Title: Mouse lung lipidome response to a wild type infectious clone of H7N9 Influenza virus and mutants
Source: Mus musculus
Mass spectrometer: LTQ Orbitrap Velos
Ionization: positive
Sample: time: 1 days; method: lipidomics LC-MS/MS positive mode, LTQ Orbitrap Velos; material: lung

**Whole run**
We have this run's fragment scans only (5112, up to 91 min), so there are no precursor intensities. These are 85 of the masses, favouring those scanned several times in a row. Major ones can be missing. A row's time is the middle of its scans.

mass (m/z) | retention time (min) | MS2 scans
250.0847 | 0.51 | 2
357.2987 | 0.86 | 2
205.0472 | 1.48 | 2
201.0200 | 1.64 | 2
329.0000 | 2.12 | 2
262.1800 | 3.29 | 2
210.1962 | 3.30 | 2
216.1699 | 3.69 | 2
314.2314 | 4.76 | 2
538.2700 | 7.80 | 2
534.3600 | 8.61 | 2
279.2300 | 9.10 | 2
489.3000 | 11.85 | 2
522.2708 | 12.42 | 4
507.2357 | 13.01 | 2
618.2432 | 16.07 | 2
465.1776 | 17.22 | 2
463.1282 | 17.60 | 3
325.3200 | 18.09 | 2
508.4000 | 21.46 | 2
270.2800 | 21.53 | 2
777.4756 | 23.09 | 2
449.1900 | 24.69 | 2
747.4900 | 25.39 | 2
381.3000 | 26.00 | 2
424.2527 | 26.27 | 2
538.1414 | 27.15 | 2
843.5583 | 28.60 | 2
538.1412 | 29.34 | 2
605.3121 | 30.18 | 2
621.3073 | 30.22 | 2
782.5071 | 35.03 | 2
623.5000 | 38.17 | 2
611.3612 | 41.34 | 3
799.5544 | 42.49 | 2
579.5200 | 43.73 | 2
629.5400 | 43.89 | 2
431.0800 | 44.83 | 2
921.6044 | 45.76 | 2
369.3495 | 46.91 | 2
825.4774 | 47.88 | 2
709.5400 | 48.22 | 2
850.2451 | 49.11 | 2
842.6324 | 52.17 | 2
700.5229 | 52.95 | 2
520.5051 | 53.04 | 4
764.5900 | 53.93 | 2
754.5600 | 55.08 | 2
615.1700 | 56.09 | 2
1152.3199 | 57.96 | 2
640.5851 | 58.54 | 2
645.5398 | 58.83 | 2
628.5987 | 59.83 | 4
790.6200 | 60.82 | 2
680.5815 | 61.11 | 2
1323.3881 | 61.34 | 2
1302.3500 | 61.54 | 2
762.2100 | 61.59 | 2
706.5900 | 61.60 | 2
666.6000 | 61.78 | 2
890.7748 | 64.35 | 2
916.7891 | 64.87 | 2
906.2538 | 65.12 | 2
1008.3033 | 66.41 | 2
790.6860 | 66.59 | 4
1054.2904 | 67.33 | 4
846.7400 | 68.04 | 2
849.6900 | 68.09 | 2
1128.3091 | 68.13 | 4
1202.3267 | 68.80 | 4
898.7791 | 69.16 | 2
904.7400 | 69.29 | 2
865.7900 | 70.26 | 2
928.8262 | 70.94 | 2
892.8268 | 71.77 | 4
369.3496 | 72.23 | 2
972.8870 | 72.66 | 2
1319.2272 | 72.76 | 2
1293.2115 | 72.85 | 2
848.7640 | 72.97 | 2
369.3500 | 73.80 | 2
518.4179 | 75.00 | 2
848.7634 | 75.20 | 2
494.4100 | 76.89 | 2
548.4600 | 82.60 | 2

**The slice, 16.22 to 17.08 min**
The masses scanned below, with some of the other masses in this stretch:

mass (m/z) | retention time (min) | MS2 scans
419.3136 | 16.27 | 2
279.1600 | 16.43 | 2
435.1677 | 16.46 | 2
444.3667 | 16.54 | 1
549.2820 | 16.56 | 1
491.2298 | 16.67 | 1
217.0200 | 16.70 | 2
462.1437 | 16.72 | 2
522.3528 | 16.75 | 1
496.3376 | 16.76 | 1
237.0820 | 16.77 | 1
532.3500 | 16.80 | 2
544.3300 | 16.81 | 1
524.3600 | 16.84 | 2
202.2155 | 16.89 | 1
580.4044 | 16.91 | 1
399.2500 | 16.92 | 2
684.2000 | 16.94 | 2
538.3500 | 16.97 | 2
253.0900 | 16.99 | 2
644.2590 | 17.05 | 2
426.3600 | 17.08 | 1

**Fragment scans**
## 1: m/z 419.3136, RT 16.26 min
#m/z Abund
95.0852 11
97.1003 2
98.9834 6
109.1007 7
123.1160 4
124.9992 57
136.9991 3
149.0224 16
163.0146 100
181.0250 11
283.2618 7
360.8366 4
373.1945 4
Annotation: Tentative composition C26H43O4+. A better scan would help confirm this. Much of the strong signal is not assigned to this ion.

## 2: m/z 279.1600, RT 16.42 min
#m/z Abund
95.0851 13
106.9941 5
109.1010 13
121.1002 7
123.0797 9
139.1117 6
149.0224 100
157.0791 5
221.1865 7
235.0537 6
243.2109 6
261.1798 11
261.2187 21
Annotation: Fragments with one fitting formula: 139.1117 C9H15O+, 121.1002 C9H13+, 109.1010 C8H13+, 95.0851 C7H11+. Formula candidates: C13H27O4S+ 0.39. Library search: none.

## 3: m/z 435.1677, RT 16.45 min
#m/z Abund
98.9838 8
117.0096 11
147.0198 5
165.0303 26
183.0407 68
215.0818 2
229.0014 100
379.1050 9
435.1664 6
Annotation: Likely formula C19H32O7P2 ([M+H]+, ion C19H33O7P2+). Confidence 0.81.
Candidates for C19H32O7P2 [M+H]+, with the chance of each: CC(C)(C)c1ccc(OP2OCC(CO)(COP(O)O)CO2)c(C(C)(C)C)c1 (in silico) (18%); none of these (82%)
Peak assignments: 98.9838 H4O4P+; 147.0198 C5H8O3P+; 165.0303 C5H10O4P+; 229.0014 C5H11O6P2+; 379.1050 C15H25O7P2+; 435.1664 C19H33O7P2+ (precursor)

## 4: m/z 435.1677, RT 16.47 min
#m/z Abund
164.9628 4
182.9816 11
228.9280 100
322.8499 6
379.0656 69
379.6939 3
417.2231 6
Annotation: Tentative composition C19H33O7P2+. A better scan would help confirm this. Much of the strong signal is not assigned to this ion.

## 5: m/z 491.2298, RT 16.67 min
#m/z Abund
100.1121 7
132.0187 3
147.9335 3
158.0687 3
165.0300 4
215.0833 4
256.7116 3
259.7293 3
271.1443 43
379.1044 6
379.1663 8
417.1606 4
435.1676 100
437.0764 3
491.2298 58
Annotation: Losses from the precursor: C4H8 to 435.1676. Fragments with one fitting formula: 100.1121 C6H14N+. Formula candidates: C18H36N4NaO10+ 0.09. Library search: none.

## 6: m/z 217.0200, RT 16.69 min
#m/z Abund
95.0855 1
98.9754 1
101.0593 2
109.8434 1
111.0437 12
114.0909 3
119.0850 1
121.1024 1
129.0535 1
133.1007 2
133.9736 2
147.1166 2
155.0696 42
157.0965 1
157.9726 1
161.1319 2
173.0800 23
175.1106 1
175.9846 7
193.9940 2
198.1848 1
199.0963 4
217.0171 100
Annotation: Formula: undetermined. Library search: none.

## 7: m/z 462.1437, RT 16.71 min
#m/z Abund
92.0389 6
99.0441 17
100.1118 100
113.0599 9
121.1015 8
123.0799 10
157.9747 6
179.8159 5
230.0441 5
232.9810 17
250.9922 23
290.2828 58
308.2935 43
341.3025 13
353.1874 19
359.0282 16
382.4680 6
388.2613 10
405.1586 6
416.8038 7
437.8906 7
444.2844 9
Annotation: Fragments with one fitting formula: 123.0799 C8H11O+, 113.0599 C6H9O2+, 100.1118 C6H14N+, 99.0441 C5H7O2+. Formula: undetermined. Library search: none.

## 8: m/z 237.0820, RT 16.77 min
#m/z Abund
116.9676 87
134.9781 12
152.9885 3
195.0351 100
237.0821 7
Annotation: Reads as inorganic or metal-containing ion. Confidence 0.93.

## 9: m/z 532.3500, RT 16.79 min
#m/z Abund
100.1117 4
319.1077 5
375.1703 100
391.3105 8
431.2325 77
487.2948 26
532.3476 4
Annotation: Losses from the precursor: C2H7N to 487.2948. Formula candidates: C33H46N3O3+ 0.41. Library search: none.

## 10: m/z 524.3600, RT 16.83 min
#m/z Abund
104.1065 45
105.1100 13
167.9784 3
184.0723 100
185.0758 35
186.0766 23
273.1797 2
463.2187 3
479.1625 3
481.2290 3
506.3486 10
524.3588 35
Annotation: Ion formula C26H53NO7P+; adduct and structure open. What was isolated is the M+2 isotope of that ion. Confidence 0.90.

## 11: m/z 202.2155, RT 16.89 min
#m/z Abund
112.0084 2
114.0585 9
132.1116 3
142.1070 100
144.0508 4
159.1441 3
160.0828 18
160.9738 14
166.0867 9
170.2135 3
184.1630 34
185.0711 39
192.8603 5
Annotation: Tentative composition C12H28NO+. Much of the strong signal is not assigned to this ion.

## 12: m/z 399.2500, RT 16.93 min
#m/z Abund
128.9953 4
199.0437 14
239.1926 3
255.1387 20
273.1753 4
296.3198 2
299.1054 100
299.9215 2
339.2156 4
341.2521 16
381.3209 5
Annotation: Ion formula C18H40O7P+; adduct and structure open. A better scan would help confirm this. Much of the strong signal is not assigned to this ion.

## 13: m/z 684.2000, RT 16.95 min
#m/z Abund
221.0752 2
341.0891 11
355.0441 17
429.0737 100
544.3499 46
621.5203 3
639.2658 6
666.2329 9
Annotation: Reads as siloxane background ion. A better scan would help confirm this. Confidence 0.93.

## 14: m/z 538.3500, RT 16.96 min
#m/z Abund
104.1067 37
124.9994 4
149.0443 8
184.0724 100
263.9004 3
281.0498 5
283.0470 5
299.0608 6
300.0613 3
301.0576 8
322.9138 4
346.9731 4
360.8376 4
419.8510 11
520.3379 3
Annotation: Likely the lipid LPC 18:1;O (C26H52NO8P, [M+H]+). Confidence 0.88.
Peak assignments: 104.1067 C5H14NO+; 149.0443 C5H9O5+; 184.0724 C5H15NO4P+

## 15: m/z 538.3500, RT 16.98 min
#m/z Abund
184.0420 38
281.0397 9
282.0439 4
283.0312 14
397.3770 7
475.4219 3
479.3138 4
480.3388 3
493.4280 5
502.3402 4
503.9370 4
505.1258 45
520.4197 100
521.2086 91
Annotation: Ion formula C26H53NO8P+; adduct and structure open. A better scan would help confirm this. Much of the strong signal is not assigned to this ion.

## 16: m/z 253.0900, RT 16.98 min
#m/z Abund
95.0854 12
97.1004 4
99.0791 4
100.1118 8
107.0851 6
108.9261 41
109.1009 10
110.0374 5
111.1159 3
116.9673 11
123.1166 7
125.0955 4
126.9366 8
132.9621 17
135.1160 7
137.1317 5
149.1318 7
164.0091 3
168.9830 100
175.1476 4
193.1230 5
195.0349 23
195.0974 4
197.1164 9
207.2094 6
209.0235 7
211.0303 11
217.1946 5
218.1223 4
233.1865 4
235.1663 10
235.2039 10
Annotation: Fragments with one fitting formula: 149.1318 C11H17+, 135.1160 C10H15+, 123.1166 C9H15+, 109.1009 C8H13+, 107.0851 C8H11+, 95.0854 C7H11+. Formula: undetermined. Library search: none.

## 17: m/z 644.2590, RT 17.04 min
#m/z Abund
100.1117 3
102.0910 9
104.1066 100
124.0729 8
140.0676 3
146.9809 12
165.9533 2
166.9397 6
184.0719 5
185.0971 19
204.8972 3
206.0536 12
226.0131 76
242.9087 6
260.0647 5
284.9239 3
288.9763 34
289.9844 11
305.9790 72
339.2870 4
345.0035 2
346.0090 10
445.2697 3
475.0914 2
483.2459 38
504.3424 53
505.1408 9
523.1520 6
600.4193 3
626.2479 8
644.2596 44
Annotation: Fragments with one fitting formula: 104.1066 C5H14NO+, 102.0910 C5H12NO+. Possible markers: 104.1066 (choline). Formula: undetermined. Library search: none.

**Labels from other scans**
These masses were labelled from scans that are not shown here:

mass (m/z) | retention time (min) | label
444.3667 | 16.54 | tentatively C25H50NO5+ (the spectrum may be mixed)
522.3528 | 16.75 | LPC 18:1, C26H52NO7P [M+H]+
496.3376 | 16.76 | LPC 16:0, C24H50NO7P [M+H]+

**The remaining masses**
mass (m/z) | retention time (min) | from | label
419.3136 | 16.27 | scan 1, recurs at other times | tentatively C26H43O4+ (the spectrum may be mixed) (perhaps background, or a peak's tail)
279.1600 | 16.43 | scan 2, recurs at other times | unknown (perhaps background, or a peak's tail)
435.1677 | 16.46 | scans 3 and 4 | probably C19H32O7P2 [M+H]+
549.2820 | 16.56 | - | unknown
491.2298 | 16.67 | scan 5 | unknown
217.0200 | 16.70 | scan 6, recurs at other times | unknown (perhaps background, or a peak's tail)
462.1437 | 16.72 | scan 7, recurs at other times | unknown (perhaps background, or a peak's tail)
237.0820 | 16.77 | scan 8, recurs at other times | probably an inorganic or metal-containing ion (perhaps background, or a peak's tail)
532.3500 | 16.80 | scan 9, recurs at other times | unknown (perhaps background, or a peak's tail)
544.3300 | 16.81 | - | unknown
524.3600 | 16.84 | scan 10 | perhaps an isotope peak of C26H53NO7P+
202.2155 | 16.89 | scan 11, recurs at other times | tentatively C12H28NO+ (the spectrum may be mixed) (perhaps background, or a peak's tail)
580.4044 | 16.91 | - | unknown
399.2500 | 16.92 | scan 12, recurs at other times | probably C18H40O7P+ (the spectrum may be mixed) (perhaps background, or a peak's tail)
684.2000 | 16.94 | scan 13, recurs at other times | probably a siloxane background ion (perhaps background, or a peak's tail)
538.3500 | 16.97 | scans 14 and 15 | likely LPC 18:1;O, C26H52NO8P [M+H]+
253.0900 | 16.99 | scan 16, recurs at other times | unknown (perhaps background, or a peak's tail)
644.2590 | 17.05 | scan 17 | unknown
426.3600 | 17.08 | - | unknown